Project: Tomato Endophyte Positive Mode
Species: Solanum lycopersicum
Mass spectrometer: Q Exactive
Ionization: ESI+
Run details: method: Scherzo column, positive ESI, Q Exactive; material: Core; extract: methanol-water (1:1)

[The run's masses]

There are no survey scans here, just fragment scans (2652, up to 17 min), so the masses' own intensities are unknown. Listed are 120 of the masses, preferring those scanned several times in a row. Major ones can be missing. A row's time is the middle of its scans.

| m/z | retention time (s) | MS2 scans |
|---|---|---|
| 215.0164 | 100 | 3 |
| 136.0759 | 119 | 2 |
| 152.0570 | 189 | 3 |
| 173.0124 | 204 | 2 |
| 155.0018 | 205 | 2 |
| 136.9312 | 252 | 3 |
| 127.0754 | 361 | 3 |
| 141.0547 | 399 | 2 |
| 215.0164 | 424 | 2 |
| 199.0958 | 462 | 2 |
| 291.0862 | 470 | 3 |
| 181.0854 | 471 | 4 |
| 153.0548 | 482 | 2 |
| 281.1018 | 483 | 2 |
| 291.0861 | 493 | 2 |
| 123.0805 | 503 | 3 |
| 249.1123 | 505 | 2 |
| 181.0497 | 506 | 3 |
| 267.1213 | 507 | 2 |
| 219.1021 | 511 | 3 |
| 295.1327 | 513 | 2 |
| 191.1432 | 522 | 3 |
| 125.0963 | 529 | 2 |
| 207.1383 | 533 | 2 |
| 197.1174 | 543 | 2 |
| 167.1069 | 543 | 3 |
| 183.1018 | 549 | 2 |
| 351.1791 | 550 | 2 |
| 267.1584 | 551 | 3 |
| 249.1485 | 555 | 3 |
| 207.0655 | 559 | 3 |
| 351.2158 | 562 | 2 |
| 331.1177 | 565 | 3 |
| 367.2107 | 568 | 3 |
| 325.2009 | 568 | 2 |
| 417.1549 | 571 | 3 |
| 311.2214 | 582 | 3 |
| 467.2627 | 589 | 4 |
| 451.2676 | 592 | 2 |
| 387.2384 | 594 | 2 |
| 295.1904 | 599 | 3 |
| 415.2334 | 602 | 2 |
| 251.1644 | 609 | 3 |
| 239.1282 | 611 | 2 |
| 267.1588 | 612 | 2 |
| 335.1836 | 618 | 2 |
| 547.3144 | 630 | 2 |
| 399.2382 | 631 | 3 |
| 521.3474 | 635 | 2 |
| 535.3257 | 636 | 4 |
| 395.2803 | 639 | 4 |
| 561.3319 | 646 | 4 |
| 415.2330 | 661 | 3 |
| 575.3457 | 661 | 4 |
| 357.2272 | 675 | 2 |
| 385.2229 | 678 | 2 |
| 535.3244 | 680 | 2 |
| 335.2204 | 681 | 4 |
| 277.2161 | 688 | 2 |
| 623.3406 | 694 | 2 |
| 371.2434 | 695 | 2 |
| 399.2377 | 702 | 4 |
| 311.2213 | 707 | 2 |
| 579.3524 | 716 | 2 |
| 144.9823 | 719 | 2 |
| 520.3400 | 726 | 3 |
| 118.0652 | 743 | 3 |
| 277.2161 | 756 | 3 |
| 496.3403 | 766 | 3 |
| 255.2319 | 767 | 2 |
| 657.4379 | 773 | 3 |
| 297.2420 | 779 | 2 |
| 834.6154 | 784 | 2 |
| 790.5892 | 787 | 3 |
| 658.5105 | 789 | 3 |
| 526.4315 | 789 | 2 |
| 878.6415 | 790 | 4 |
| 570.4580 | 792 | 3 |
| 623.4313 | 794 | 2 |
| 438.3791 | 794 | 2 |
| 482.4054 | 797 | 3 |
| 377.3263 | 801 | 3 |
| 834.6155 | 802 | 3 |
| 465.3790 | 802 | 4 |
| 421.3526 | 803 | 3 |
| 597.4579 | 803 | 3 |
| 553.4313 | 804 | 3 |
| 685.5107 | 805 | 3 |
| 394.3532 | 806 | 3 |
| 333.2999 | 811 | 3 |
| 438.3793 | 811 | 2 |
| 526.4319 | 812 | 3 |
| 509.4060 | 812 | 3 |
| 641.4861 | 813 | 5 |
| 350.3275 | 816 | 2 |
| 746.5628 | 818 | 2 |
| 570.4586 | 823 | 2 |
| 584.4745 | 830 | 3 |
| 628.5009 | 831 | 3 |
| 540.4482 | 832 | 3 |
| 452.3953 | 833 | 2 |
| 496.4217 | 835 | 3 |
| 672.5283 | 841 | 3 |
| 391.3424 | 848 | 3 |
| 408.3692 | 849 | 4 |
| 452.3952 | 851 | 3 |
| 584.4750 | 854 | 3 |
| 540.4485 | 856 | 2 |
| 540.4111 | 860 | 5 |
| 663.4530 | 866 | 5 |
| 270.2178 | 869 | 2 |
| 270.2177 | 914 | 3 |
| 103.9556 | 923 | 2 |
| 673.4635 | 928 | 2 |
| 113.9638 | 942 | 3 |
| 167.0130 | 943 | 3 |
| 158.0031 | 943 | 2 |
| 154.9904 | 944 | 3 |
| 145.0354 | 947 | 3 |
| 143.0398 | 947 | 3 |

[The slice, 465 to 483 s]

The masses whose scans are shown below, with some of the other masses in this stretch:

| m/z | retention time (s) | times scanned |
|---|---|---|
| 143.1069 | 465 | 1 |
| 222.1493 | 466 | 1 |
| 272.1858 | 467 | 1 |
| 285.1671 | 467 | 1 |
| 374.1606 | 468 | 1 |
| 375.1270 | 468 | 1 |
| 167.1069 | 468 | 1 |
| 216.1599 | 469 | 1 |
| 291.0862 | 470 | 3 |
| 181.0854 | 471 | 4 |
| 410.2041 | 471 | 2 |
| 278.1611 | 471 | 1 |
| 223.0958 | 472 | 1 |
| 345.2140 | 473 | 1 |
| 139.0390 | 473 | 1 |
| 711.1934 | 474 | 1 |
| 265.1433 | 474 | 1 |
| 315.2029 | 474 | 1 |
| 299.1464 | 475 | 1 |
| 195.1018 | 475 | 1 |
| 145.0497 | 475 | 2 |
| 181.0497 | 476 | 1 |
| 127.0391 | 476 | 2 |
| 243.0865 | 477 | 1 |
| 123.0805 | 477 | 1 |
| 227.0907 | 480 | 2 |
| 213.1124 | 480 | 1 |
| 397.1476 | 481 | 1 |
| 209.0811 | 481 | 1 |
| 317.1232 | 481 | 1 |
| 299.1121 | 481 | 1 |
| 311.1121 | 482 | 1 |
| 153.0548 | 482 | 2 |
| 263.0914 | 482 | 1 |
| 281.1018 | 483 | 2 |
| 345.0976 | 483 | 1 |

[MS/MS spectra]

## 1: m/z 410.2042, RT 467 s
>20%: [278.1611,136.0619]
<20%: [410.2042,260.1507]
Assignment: Tentative composition C18H28N5O6+. Class: Purine nucleosides.
Annotated peaks:
- m/z 136.0619 C5H6N5+
- m/z 278.1611 C13H20N5O2+
- m/z 410.2042 precursor

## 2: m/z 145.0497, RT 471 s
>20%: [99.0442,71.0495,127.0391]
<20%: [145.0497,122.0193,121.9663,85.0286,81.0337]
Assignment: The ion is C6H9O4+.
Annotated peaks:
- m/z 71.0495 C4H7O+
- m/z 81.0337 C5H5O+
- m/z 85.0286 C4H5O2+
- m/z 99.0442 C5H7O2+
- m/z 127.0391 C6H7O3+
- m/z 145.0497 precursor

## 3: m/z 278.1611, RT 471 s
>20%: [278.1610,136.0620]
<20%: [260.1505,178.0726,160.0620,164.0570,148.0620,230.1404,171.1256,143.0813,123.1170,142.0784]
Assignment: Tentative composition C13H20N5O2+.
Annotated peaks:
- m/z 123.1170 C9H15+
- m/z 136.0620 C5H6N5+
- m/z 143.0813 C6H11N2O2+
- m/z 148.0620 C6H6N5+
- m/z 160.0620 C7H6N5+
- m/z 164.0570 C6H6N5O+
- m/z 178.0726 C7H8N5O+
- m/z 230.1404 C12H16N5+
- m/z 260.1505 C13H18N5O+
- m/z 278.1610 precursor

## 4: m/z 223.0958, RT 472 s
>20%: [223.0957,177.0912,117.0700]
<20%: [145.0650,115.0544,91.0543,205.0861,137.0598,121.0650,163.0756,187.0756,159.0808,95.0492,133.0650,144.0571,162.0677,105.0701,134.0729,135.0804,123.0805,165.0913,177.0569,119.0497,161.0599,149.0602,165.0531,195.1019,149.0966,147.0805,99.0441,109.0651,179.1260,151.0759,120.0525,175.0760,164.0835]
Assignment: Level 3: related to the [M+H]+ ion of 6-hydroxy-8-methoxy-3-methyl-3,4-dihydroisocoumarin, COc1cc(O)cc2c1C(=O)OC(C)C2, with +CH2 (+14.0157 Da). So [M+H]+ of C12H14O4. The formula is firmer than the structure.
Annotated peaks:
- m/z 91.0543 C7H7+
- m/z 95.0492 C6H7O+
- m/z 105.0701 C8H9+
- m/z 109.0651 C7H9O+
- m/z 115.0544 C9H7+
- m/z 117.0700 C9H9+
- m/z 119.0497 C8H7O+
- m/z 121.0650 C8H9O+
- m/z 133.0650 C9H9O+
- m/z 135.0804 C9H11O+
- m/z 137.0598 C8H9O2+
- m/z 145.0650 C10H9O+
- m/z 147.0805 C10H11O+
- m/z 149.0602 C9H9O2+
- m/z 149.0966 C10H13O+
- m/z 151.0759 C9H11O2+
- m/z 159.0808 C11H11O+
- m/z 161.0599 C10H9O2+
- m/z 163.0756 C10H11O2+
- m/z 175.0760 C11H11O2+
- m/z 177.0912 C11H13O2+
- m/z 187.0756 C12H11O2+
- m/z 195.1019 C11H15O3+
- m/z 205.0861 C12H13O3+
- m/z 223.0957 precursor

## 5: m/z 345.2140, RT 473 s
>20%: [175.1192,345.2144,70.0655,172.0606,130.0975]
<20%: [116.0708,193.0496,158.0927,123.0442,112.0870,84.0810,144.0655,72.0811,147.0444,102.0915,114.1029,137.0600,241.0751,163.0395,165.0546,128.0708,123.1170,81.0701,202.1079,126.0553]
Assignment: Likely formula C15H28N4O5 ([M+H]+, ion C15H29N4O5+). A better scan would help confirm this.
Annotated peaks:
- m/z 70.0655 C4H8N+
- m/z 72.0811 C4H10N+
- m/z 81.0701 C6H9+
- m/z 84.0810 C5H10N+
- m/z 102.0915 C5H12NO+
- m/z 112.0870 C5H10N3+
- m/z 114.1029 C5H12N3+
- m/z 116.0708 C5H10NO2+
- m/z 123.0442 C7H7O2+
- m/z 123.1170 C9H15+
- m/z 126.0553 C6H8NO2+
- m/z 128.0708 C6H10NO2+
- m/z 130.0975 C5H12N3O+
- m/z 137.0600 C8H9O2+
- m/z 144.0655 C6H10NO3+
- m/z 147.0444 C9H7O2+
- m/z 158.0927 C6H12N3O2+
- m/z 163.0395 C9H7O3+
- m/z 165.0546 C9H9O3+
- m/z 172.0606 C7H10NO4+
- m/z 175.1192 C6H15N4O2+
- m/z 202.1079 C9H16NO4+
- m/z 345.2144 precursor
Ranked candidates for C15H28N4O5 [M+H]+:
- Val-Asn-Ile, CCC(C)C(NC(=O)C(CC(N)=O)NC(=O)C(N)C(C)C)C(=O)O, p=0.11
- something else, p=0.89

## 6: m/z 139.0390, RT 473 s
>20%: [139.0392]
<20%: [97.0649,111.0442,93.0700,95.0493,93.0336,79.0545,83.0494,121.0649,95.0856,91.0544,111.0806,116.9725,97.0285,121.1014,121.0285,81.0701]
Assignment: The ion is C7H7O3+.
Annotated peaks:
- m/z 83.0494 C5H7O+
- m/z 93.0336 C6H5O+
- m/z 95.0493 C6H7O+
- m/z 97.0285 C5H5O2+
- m/z 111.0442 C6H7O2+
- m/z 121.0285 C7H5O2+
- m/z 139.0392 precursor

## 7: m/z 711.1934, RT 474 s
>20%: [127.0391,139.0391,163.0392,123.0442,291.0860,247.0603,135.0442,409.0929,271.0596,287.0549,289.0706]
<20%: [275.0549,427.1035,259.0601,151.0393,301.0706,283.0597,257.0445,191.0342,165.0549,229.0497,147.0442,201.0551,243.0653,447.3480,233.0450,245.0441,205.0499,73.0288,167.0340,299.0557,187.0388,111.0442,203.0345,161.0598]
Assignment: Likely formula C35H34O16 ([M+H]+, ion C35H35O16+). Class: Flavonoids.
Annotated peaks:
- m/z 73.0288 C3H5O2+
- m/z 111.0442 C6H7O2+
- m/z 123.0442 C7H7O2+
- m/z 127.0391 C6H7O3+
- m/z 135.0442 C8H7O2+
- m/z 139.0391 C7H7O3+
- m/z 147.0442 C9H7O2+
- m/z 151.0393 C8H7O3+
- m/z 161.0598 C10H9O2+
- m/z 163.0392 C9H7O3+
- m/z 165.0549 C9H9O3+
- m/z 167.0340 C8H7O4+
- m/z 187.0388 C11H7O3+
- m/z 191.0342 C10H7O4+
- m/z 201.0551 C12H9O3+
- m/z 203.0345 C11H7O4+
- m/z 205.0499 C11H9O4+
- m/z 229.0497 C13H9O4+
- m/z 233.0450 C12H9O5+
- m/z 243.0653 C14H11O4+
- m/z 245.0441 C13H9O5+
- m/z 247.0603 C13H11O5+
- m/z 257.0445 C14H9O5+
- m/z 259.0601 C14H11O5+
- m/z 271.0596 C15H11O5+
- m/z 275.0549 C14H11O6+
- m/z 283.0597 C16H11O5+
- m/z 287.0549 C15H11O6+
- m/z 289.0706 C15H13O6+
- m/z 291.0860 C15H15O6+
- m/z 299.0557 C16H11O6+
- m/z 301.0706 C16H13O6+
- m/z 409.0929 C22H17O8+
- m/z 427.1035 C22H19O9+
Ranked candidates for C35H34O16 [M+H]+:
- Oc1cc(O)c2c(c1)OC(c1ccc(O)c(O)c1)C(OC1OCC(O)C(O)C1O)C2c1c(O)cc(O)c2c1OC(c1ccc(O)c(O)c1)C(O)C2 (in silico), p=0.16
- Oc1cc(O)c2c(c1)OC(c1ccc(O)c(O)c1)C(O)C2c1c(OC2OCC(O)C(O)C2O)cc(O)c2c1OC(c1ccc(O)c(O)c1)C(O)C2, p=0.06
- something else, p=0.78

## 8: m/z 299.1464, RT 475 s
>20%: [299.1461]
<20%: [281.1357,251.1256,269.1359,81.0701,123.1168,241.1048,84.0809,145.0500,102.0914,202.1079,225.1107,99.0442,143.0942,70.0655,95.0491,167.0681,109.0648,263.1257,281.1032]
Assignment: Neutral losses: H2O to 281.1357, CH2O to 269.1359. Fragments with one fitting formula: 123.1168 C9H15+, 102.0914 C5H12NO+, 99.0442 C5H7O2+, 84.0809 C5H10N+, 81.0701 C6H9+, 70.0655 C4H8N+.

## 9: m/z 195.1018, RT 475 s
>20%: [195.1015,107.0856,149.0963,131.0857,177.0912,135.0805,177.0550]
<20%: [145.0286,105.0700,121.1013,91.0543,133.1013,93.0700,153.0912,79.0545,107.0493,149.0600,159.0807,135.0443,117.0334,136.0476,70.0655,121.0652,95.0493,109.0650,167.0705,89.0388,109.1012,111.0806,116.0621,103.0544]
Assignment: The ion is C11H15O3+.
Annotated peaks:
- m/z 79.0545 C6H7+
- m/z 89.0388 C7H5+
- m/z 91.0543 C7H7+
- m/z 93.0700 C7H9+
- m/z 95.0493 C6H7O+
- m/z 103.0544 C8H7+
- m/z 105.0700 C8H9+
- m/z 107.0493 C7H7O+
- m/z 107.0856 C8H11+
- m/z 109.0650 C7H9O+
- m/z 109.1012 C8H13+
- m/z 111.0806 C7H11O+
- m/z 117.0334 C8H5O+
- m/z 121.0652 C8H9O+
- m/z 121.1013 C9H13+
- m/z 131.0857 C10H11+
- m/z 133.1013 C10H13+
- m/z 135.0443 C8H7O2+
- m/z 135.0805 C9H11O+
- m/z 149.0600 C9H9O2+
- m/z 149.0963 C10H13O+
- m/z 153.0912 C9H13O2+
- m/z 159.0807 C11H11O+
- m/z 167.0705 C9H11O3+
- m/z 177.0912 C11H13O2+
- m/z 195.1015 precursor

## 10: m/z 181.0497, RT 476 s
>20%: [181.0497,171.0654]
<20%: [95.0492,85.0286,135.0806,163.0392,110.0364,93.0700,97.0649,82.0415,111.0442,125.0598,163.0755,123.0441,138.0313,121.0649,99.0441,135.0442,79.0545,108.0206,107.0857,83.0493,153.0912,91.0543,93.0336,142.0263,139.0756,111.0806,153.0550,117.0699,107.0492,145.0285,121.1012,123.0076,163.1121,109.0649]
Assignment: [M+H-H2O]+ of C9H10O5; best candidate, uncertain: Syringic acid, COc1cc(C(=O)O)cc(OC)c1O.
Annotated peaks:
- m/z 79.0545 C6H7+
- m/z 83.0493 C5H7O+
- m/z 85.0286 C4H5O2+
- m/z 91.0543 C7H7+
- m/z 93.0336 C6H5O+
- m/z 93.0700 C7H9+
- m/z 95.0492 C6H7O+
- m/z 97.0649 C6H9O+
- m/z 99.0441 C5H7O2+
- m/z 107.0492 C7H7O+
- m/z 108.0206 C6H4O2+•
- m/z 109.0649 C7H9O+
- m/z 110.0364 C6H6O2+•
- m/z 111.0442 C6H7O2+
- m/z 123.0441 C7H7O2+
- m/z 125.0598 C7H9O2+
- m/z 135.0442 C8H7O2+
- m/z 138.0313 C7H6O3+•
- m/z 142.0263 C6H6O4+•
- m/z 145.0285 C9H5O2+
- m/z 153.0550 C8H9O3+
- m/z 163.0392 C9H7O3+
- m/z 181.0497 precursor
Ranked candidates for C9H10O5 [M+H-H2O]+:
- Syringic acid, COc1cc(C(=O)O)cc(OC)c1O, p=0.54
- 3-Hydroxy-4,5-dimethoxybenzoic acid, COc1cc(C(=O)O)cc(O)c1OC, p=0.04
- something else, p=0.42

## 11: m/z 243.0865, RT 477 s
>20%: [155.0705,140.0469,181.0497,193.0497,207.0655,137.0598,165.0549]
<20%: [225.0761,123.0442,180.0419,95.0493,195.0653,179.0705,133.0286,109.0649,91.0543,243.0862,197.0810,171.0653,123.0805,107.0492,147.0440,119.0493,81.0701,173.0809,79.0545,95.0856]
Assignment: Likely formula C11H14O6 ([M+H]+, ion C11H15O6+). Class: Organooxygen compounds.
Annotated peaks:
- m/z 79.0545 C6H7+
- m/z 81.0701 C6H9+
- m/z 91.0543 C7H7+
- m/z 95.0493 C6H7O+
- m/z 95.0856 C7H11+
- m/z 107.0492 C7H7O+
- m/z 109.0649 C7H9O+
- m/z 119.0493 C8H7O+
- m/z 123.0442 C7H7O2+
- m/z 123.0805 C8H11O+
- m/z 133.0286 C8H5O2+
- m/z 137.0598 C8H9O2+
- m/z 140.0469 C7H8O3+•
- m/z 147.0440 C9H7O2+
- m/z 155.0705 C8H11O3+
- m/z 165.0549 C9H9O3+
- m/z 171.0653 C8H11O4+
- m/z 173.0809 C8H13O4+
- m/z 179.0705 C10H11O3+
- m/z 180.0419 C9H8O4+•
- m/z 181.0497 C9H9O4+
- m/z 193.0497 C10H9O4+
- m/z 195.0653 C10H11O4+
- m/z 197.0810 C10H13O4+
- m/z 207.0655 C11H11O4+
- m/z 225.0761 C11H13O5+
- m/z 243.0862 precursor
Ranked candidates for C11H14O6 [M+H]+:
- 2,3-dihydroxy-1-(4-hydroxy-3,5-dimethoxyphenyl)propan-1-one, COc1cc(C(=O)C(O)CO)cc(OC)c1O, p=0.48
- methyl 2-hydroxy-2-(4-hydroxy-3,5-dimethoxyphenyl)acetate, COC(=O)C(O)c1cc(OC)c(O)c(OC)c1, p=0.04
- something else, p=0.48

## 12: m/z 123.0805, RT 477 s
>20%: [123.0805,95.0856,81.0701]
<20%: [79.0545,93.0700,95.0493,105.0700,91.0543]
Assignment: The ion is C8H11O+.
Annotated peaks:
- m/z 79.0545 C6H7+
- m/z 81.0701 C6H9+
- m/z 91.0543 C7H7+
- m/z 93.0700 C7H9+
- m/z 95.0493 C6H7O+
- m/z 95.0856 C7H11+
- m/z 105.0700 C8H9+
- m/z 123.0805 precursor

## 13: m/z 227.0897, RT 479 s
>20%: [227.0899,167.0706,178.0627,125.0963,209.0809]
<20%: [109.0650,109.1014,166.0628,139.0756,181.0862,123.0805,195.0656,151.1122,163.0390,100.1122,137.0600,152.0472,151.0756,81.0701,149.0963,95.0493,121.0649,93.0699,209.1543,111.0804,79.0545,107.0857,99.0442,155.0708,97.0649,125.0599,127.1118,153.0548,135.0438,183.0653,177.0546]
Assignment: Fragments with one fitting formula: 155.0708 C8H11O3+, 153.0548 C8H9O3+, 149.0963 C10H13O+, 127.1118 C8H15O+, 125.0963 C8H13O+, 125.0599 C7H9O2+, 121.0649 C8H9O+, 109.1014 C8H13+, 109.0650 C7H9O+, 107.0857 C8H11+, 99.0442 C5H7O2+, 97.0649 C6H9O+, 95.0493 C6H7O+, 93.0699 C7H9+, 81.0701 C6H9+.

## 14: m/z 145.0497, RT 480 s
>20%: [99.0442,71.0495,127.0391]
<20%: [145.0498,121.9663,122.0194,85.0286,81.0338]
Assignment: The ion is C6H9O4+.
Annotated peaks:
- m/z 71.0495 C4H7O+
- m/z 81.0338 C5H5O+
- m/z 85.0286 C4H5O2+
- m/z 99.0442 C5H7O2+
- m/z 127.0391 C6H7O3+
- m/z 145.0498 precursor

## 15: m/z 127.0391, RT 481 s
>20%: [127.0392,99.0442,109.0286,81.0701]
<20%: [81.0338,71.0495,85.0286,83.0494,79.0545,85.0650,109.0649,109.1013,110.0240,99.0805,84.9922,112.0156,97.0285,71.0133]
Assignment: The ion is C6H7O3+.
Annotated peaks:
- m/z 71.0133 C3H3O2+
- m/z 71.0495 C4H7O+
- m/z 81.0338 C5H5O+
- m/z 83.0494 C5H7O+
- m/z 84.9922 C3HO3+
- m/z 85.0286 C4H5O2+
- m/z 97.0285 C5H5O2+
- m/z 99.0442 C5H7O2+
- m/z 109.0286 C6H5O2+
- m/z 127.0392 precursor

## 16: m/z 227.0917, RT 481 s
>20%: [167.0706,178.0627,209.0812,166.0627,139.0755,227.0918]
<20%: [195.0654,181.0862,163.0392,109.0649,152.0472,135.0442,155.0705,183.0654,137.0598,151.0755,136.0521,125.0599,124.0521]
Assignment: The ion is C11H15O5+.
Annotated peaks:
- m/z 109.0649 C7H9O+
- m/z 125.0599 C7H9O2+
- m/z 135.0442 C8H7O2+
- m/z 137.0598 C8H9O2+
- m/z 139.0755 C8H11O2+
- m/z 151.0755 C9H11O2+
- m/z 152.0472 C8H8O3+•
- m/z 155.0705 C8H11O3+
- m/z 163.0392 C9H7O3+
- m/z 166.0627 C9H10O3+•
- m/z 167.0706 C9H11O3+
- m/z 178.0627 C10H10O3+•
- m/z 181.0862 C10H13O3+
- m/z 183.0654 C9H11O4+
- m/z 195.0654 C10H11O4+
- m/z 209.0812 C11H13O4+
- m/z 227.0918 precursor

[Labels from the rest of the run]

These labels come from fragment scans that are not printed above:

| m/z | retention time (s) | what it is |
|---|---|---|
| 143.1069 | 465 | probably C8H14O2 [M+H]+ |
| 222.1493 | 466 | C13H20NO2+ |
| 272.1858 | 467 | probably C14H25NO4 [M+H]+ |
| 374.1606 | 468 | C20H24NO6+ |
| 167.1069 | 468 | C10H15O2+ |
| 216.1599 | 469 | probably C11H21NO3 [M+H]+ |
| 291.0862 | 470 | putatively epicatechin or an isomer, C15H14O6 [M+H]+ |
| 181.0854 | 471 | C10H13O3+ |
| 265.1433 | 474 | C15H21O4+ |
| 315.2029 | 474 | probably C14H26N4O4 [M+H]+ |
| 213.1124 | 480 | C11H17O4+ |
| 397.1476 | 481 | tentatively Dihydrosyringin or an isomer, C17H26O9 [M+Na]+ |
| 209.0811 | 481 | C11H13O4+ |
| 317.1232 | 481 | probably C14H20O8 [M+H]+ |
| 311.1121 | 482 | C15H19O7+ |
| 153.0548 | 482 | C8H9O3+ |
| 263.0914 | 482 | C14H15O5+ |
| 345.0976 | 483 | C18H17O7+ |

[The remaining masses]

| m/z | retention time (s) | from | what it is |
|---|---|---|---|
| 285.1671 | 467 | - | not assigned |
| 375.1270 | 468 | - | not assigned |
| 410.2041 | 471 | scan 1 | tentatively C18H28N5O6+ |
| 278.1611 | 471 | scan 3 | tentatively C13H20N5O2+ |
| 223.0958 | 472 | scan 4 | probably C12H14O4 [M+H]+ |
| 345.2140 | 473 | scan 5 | probably C15H28N4O5 [M+H]+ |
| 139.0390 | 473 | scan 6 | C7H7O3+ |
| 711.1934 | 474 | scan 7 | probably C35H34O16 [M+H]+ |
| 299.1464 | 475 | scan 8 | not assigned |
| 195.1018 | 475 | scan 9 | C11H15O3+ |
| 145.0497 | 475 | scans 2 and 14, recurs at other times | C6H9O4+ (perhaps background, or a peak's tail) |
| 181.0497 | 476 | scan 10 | tentatively Syringic acid, C9H10O5 [M+H-H2O]+ |
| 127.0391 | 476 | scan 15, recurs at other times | C6H7O3+ (perhaps background, or a peak's tail) |
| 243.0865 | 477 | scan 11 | probably C11H14O6 [M+H]+ |
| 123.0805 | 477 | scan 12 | C8H11O+ |
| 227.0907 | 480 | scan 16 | C11H15O5+ |
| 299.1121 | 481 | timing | probably [M+H-H2O]+ of the molecule that gives 317.1232 (C14H20O8) |
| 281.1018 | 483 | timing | probably [M+H-2H2O]+ of the molecule that gives 317.1232 (C14H20O8) |

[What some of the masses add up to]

- At 481 s, 3 masses probably come from one molecule, C14H20O8: 317.1232 [M+H]+, 299.1121 [M+H-H2O]+ and 281.1018 [M+H-2H2O]+.